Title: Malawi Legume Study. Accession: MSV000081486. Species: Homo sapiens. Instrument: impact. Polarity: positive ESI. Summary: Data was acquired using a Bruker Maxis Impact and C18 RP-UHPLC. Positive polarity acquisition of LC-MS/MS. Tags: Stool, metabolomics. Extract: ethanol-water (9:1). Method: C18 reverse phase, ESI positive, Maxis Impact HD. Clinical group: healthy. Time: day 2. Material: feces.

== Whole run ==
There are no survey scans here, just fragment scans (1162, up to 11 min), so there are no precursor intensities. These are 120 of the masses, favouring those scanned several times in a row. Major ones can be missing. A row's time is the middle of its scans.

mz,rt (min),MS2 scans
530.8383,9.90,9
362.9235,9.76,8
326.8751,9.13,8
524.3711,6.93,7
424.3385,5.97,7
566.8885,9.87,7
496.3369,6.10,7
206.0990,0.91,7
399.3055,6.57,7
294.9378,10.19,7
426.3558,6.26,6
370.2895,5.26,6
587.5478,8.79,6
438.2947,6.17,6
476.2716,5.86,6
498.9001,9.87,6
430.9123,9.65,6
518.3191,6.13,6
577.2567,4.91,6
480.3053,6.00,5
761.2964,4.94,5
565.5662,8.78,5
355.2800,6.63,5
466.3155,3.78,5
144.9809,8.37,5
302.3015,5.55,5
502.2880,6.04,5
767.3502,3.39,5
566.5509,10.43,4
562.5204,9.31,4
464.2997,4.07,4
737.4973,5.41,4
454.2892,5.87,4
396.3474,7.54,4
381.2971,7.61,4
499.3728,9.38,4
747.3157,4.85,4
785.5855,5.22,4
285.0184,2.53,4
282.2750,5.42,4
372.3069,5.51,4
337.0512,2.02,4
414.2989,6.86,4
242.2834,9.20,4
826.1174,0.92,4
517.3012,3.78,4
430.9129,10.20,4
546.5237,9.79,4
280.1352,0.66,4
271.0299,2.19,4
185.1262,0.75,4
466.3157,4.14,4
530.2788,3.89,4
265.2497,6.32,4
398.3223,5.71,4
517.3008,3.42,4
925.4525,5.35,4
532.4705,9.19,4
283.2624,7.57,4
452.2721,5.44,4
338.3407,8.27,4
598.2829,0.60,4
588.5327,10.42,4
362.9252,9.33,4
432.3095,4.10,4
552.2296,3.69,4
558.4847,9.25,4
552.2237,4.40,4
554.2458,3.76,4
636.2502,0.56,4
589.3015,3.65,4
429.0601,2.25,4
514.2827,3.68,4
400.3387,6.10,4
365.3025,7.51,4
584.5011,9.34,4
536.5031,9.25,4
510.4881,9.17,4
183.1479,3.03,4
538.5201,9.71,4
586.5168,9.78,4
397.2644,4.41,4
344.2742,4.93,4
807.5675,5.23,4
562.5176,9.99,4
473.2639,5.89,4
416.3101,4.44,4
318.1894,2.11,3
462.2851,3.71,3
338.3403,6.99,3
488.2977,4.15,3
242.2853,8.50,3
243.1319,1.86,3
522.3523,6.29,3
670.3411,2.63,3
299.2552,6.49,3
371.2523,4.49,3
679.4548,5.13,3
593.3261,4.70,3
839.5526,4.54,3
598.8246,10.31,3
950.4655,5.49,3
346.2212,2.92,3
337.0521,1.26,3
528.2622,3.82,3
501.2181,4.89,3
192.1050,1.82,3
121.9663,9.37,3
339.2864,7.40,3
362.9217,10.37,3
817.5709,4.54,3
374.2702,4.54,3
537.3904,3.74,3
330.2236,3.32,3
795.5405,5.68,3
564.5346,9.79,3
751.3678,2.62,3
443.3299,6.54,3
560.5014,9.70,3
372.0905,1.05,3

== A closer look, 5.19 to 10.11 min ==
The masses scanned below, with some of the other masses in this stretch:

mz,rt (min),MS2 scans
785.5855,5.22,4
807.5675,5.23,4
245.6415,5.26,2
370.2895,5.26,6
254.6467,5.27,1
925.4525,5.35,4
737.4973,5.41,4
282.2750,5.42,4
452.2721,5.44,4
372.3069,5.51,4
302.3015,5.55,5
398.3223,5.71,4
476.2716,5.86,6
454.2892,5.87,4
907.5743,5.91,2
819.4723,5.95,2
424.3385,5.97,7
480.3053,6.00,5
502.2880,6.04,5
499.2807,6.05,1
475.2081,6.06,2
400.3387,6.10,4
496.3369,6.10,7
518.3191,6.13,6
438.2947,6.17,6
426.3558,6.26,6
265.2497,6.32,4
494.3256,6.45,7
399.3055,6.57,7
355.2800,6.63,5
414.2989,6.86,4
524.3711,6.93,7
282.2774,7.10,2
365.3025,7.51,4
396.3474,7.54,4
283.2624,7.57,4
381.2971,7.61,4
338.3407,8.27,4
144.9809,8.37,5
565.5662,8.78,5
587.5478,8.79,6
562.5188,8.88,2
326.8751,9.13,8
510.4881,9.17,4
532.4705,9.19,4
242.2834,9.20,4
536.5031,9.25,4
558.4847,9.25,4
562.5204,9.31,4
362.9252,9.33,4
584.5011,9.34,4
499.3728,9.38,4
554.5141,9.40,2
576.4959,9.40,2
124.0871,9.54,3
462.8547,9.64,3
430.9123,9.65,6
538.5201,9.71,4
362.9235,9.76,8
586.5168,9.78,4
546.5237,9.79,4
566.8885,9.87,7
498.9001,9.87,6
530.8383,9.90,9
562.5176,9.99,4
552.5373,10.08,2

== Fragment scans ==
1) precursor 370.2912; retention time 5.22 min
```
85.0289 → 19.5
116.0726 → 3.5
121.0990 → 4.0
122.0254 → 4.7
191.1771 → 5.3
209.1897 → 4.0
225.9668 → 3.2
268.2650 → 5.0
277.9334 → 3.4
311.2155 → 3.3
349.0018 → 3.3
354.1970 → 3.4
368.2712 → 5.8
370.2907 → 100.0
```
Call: Fragments with one fitting formula: 85.0289 C4H5O2+.

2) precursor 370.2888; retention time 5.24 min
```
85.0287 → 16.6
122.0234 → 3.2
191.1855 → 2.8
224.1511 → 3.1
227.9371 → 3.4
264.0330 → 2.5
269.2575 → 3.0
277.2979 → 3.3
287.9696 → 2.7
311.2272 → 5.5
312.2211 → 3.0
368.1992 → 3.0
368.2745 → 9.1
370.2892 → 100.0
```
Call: Fragments with one fitting formula: 85.0287 C4H5O2+.

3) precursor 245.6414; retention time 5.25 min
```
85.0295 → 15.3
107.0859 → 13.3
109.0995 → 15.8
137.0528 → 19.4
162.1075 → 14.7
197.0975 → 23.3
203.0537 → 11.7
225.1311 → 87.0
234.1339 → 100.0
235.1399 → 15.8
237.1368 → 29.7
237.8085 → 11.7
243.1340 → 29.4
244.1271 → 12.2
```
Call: No confident match or formula.

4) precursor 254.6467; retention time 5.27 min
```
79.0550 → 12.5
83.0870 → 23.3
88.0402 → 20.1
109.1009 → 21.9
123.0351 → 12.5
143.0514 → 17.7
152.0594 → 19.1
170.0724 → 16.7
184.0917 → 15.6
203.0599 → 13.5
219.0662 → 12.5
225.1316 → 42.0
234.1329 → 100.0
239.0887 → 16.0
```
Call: Unknown.

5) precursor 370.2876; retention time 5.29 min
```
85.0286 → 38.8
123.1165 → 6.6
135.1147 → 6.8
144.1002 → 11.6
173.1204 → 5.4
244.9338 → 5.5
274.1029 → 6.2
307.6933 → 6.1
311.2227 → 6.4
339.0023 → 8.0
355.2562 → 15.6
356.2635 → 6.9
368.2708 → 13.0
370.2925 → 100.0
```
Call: Fragments with one fitting formula: 123.1165 C9H15+, 85.0286 C4H5O2+.

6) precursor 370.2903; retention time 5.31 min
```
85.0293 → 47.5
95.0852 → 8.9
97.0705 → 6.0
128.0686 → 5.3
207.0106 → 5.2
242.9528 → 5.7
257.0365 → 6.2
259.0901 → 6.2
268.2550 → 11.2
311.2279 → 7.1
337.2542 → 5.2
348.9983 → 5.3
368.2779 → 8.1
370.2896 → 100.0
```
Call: Fragments with one fitting formula: 95.0852 C7H11+, 85.0293 C4H5O2+.

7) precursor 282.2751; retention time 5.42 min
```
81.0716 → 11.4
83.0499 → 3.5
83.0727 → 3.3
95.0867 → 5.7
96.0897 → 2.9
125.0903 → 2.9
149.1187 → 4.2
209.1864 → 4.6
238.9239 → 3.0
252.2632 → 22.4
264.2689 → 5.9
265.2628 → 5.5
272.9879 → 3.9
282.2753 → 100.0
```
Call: Mass differences fit CH2O to 252.2632.

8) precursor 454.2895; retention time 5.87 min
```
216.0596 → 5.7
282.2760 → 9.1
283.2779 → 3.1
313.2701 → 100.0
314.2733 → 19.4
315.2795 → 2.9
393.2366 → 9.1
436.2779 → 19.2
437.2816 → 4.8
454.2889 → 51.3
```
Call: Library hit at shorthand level: LPE 16:0 | C21H44NO7P | [M+H]+.

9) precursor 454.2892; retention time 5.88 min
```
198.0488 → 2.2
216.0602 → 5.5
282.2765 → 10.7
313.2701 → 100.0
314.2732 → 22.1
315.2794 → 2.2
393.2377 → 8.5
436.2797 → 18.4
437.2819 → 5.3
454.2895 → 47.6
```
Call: C21H44NO7P, seen as [M+H]+: LPE 16:0.
Peak assignments:
  393.2377: C19H38O6P+ (C2H7NO lost)
  436.2797: C21H43NO6P+ (H2O lost)
  454.2895: C21H45NO7P+ (precursor)

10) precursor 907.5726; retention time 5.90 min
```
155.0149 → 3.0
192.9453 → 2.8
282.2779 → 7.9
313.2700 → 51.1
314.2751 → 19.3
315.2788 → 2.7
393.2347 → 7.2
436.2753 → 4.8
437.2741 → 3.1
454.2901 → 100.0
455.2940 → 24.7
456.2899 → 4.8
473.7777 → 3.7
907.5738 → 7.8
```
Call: Elutes with scan 8, and the two masses fit one molecule, C21H44NO7P, as [M+H]+ there and [2M+H]+ here. That would make the ion C42H89N2O14P2+.
Peak assignments:
  282.2779: C18H36NO+
  907.5738: C42H89N2O14P2+ (precursor)

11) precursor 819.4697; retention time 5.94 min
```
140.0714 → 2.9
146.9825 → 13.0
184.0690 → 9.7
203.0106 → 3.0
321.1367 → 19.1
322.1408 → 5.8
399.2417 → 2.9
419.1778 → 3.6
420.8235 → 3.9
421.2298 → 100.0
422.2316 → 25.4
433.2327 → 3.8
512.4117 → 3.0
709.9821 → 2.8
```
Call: Ion formula C36H78NaO14P2+; adduct and structure open. (p = 0.99) Likely class: Organic phosphoric acids and derivatives.

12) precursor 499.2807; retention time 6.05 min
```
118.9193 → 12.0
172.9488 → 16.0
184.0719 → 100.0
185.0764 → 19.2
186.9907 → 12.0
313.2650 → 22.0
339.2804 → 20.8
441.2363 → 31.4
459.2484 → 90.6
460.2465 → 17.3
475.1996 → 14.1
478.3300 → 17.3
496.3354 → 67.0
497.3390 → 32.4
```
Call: No annotation.

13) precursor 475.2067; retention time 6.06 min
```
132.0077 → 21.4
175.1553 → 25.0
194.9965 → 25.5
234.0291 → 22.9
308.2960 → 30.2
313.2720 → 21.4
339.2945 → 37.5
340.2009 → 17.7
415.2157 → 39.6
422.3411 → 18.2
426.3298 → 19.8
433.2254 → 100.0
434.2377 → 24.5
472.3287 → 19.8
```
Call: No confident match or formula.

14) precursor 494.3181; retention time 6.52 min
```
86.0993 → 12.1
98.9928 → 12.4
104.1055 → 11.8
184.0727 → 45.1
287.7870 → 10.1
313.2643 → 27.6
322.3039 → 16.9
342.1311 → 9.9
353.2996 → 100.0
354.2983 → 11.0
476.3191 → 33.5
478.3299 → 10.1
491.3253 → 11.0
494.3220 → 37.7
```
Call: Mass differences fit C2H8NO4P to 353.2996.

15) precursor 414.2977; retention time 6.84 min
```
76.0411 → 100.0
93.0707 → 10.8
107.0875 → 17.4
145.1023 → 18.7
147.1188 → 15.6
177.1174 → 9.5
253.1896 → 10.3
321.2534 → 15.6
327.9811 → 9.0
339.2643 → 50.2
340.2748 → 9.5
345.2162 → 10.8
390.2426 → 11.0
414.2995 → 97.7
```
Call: Mass differences fit C2H5NO2 to 339.2643. Fragments with one fitting formula: 145.1023 C11H13+, 93.0707 C7H9+.

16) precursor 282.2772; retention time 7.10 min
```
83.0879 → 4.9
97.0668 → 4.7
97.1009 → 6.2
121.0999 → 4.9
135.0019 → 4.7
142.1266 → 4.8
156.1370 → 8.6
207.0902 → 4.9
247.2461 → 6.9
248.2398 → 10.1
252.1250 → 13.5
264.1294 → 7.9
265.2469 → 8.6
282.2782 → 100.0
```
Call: Ion formula C18H36NO+; adduct and structure open. A better scan would help confirm this.

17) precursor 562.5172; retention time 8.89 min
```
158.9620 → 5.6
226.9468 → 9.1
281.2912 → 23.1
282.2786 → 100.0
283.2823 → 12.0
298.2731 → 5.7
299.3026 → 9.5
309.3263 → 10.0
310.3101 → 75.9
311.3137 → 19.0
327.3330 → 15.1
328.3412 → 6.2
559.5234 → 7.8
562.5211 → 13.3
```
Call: Formula candidates: C36H68NO3+ 0.13.

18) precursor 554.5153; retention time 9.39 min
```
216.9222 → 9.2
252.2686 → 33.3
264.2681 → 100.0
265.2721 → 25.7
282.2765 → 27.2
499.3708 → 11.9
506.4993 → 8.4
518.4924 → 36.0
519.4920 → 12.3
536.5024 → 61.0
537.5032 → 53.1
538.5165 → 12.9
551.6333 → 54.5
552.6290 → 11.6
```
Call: Likely formula C34H67NO4 ([M+H]+, ion C34H68NO4+). A better scan would help confirm this. (p = 0.80).
Peak assignments:
  252.2686: C17H34N+
  264.2681: C18H34N+
  518.4924: C34H64NO2+ (2 H2O lost)
  536.5024: C34H66NO3+ (H2O lost)

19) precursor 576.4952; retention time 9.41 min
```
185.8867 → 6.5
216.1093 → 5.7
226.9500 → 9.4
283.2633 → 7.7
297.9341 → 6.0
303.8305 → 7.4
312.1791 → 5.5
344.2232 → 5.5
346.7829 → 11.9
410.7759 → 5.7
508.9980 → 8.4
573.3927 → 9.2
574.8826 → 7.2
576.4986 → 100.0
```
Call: Comes out with scan 18, and together they fit one molecule, C34H67NO4, as [M+H]+ there and [M+Na]+ here. So this ion is probably C34H67NNaO4+.

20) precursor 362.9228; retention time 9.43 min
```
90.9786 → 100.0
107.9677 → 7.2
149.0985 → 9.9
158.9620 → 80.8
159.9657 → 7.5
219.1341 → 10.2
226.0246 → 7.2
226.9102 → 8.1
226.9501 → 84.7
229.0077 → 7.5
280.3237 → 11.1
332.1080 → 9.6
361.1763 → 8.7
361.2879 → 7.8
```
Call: Likely salt cluster ion. (p = 0.80)

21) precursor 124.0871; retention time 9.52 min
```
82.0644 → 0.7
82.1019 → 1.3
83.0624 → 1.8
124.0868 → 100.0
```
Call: Best ion formula, uncertain: C6H10N3+.

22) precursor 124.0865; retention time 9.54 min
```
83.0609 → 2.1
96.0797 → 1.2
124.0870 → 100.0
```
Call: Ion formula C6H10N3+; adduct and structure open. A better scan would help confirm this. (p = 0.95).
Peak assignments:
  83.0609: C4H7N2+ (C2H3N lost)
  124.0870: C6H10N3+ (precursor)

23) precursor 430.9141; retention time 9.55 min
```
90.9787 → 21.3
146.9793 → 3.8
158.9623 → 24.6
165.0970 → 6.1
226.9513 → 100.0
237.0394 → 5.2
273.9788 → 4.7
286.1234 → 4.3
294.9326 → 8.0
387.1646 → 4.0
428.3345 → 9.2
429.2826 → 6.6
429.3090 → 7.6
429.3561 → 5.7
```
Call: Likely salt cluster ion. (p = 0.80)

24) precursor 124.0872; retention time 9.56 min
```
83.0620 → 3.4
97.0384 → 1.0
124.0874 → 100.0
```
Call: Best ion formula, uncertain: C6H10N3+. A better scan would help confirm this.

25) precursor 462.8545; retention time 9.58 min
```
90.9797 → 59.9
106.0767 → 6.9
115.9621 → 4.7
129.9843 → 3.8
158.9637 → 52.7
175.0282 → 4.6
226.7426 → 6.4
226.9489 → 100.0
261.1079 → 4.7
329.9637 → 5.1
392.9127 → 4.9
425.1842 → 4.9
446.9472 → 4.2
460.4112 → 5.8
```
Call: Likely inorganic or metal-containing ion. (p = 0.80)

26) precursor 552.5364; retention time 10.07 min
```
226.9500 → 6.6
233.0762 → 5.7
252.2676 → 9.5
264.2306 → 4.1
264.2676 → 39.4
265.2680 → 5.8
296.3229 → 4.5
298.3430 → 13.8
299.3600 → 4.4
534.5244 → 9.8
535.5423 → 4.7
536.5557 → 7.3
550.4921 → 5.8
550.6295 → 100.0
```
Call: ceramide; Cer 18:1;O2/17:0; C35H69NO3; [M+H]+.
Peak assignments:
  252.2676: C17H34N+
  264.2306: C17H30NO+
  264.2676: C18H34N+
  534.5244: C35H68NO2+ (H2O lost)

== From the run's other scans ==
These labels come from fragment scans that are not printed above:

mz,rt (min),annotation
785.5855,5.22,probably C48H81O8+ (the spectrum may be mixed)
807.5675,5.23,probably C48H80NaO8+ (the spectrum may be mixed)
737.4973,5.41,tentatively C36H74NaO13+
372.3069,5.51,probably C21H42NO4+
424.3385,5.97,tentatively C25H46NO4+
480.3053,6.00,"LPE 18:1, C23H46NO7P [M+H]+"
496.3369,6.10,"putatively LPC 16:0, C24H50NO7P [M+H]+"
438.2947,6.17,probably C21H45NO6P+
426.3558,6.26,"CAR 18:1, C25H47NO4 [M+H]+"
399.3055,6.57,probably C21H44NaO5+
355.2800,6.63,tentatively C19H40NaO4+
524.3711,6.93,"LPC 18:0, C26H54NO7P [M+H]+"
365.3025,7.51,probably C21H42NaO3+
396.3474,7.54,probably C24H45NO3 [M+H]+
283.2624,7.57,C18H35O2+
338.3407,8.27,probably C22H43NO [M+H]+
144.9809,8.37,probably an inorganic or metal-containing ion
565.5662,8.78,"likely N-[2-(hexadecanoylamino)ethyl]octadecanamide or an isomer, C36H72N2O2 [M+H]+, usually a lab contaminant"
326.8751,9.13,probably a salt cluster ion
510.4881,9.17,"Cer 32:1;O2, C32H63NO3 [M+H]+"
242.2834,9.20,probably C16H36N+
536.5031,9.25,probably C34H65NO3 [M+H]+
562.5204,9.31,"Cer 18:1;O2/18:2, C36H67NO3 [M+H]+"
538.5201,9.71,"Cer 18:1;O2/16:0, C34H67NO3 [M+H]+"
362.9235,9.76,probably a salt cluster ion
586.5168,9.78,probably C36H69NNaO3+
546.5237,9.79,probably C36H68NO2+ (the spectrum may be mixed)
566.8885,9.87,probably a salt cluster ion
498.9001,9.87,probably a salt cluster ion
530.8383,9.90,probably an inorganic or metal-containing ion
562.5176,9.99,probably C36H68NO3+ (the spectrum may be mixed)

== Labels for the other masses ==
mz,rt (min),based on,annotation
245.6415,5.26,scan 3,unassigned
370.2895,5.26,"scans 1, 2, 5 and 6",unassigned
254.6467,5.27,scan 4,unassigned
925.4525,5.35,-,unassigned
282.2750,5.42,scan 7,unassigned
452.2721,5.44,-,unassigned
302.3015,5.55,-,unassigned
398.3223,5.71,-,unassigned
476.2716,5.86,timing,probably [M+Na]+ of the molecule that gives 454.2892 (putatively LPE 16:0)
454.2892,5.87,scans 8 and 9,"putatively LPE 16:0, C21H44NO7P [M+H]+"
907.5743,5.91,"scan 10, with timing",probably [2M+H]+ of the molecule that gives 454.2892 (putatively LPE 16:0)
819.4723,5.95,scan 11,C36H78NaO14P2+
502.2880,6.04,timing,probably [M+Na]+ of the molecule that gives 480.3053 (LPE 18:1)
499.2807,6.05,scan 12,unassigned
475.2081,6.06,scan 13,unassigned
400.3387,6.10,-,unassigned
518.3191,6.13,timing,probably [M+Na]+ of the molecule that gives 496.3369 (putatively LPC 16:0)
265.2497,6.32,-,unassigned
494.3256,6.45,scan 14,unassigned
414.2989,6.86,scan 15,unassigned
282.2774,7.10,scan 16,probably C18H36NO+
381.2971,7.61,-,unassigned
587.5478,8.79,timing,"probably [M+Na]+ of the molecule that gives 565.5662 (likely N-[2-(hexadecanoylamino)ethyl]octadecanamide or an isomer), usually a lab contaminant"
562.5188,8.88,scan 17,unassigned
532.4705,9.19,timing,probably [M+Na]+ of the molecule that gives 510.4881 (Cer 32:1;O2)
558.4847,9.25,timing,probably [M+Na]+ of the molecule that gives 536.5031 (C34H65NO3)
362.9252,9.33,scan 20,probably a salt cluster ion
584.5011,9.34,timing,probably [M+Na]+ of the molecule that gives 562.5204 (Cer 18:1;O2/18:2)
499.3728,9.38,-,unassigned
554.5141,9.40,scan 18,probably C34H67NO4 [M+H]+
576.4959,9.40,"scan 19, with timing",probably [M+Na]+ of the molecule that gives 554.5141 (C34H67NO4)
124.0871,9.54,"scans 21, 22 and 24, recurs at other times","tentatively C6H10N3+ (perhaps background, or a peak's tail)"
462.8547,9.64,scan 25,probably an inorganic or metal-containing ion
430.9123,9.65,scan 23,probably a salt cluster ion
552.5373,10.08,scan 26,"Cer 18:1;O2/17:0, C35H69NO3 [M+H]+"

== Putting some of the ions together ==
- At 5.87 min, 3 masses probably come from one molecule, putatively LPE 16:0 (C21H44NO7P): 454.2892 [M+H]+, 476.2716 [M+Na]+ and 907.5743 [2M+H]+.
- At 6.00 min, 2 masses probably come from one molecule, LPE 18:1 (C23H46NO7P): 480.3053 [M+H]+ and 502.2880 [M+Na]+.
- At 6.10 min, 2 masses probably come from one molecule, putatively LPC 16:0 (C24H50NO7P): 496.3369 [M+H]+ and 518.3191 [M+Na]+.
- At 8.78 min, 2 masses probably come from one molecule, likely N-[2-(hexadecanoylamino)ethyl]octadecanamide or an isomer (C36H72N2O2), usually a lab contaminant: 565.5662 [M+H]+ and 587.5478 [M+Na]+.
- At 9.17 min, 2 masses probably come from one molecule, Cer 32:1;O2 (C32H63NO3): 510.4881 [M+H]+ and 532.4705 [M+Na]+.
- At 9.25 min, 2 masses probably come from one molecule, C34H65NO3: 536.5031 [M+H]+ and 558.4847 [M+Na]+.
- At 9.31 min, 2 masses probably come from one molecule, Cer 18:1;O2/18:2 (C36H67NO3): 562.5204 [M+H]+ and 584.5011 [M+Na]+.
- At 9.40 min, 2 masses probably come from one molecule, C34H67NO4: 554.5141 [M+H]+ and 576.4959 [M+Na]+.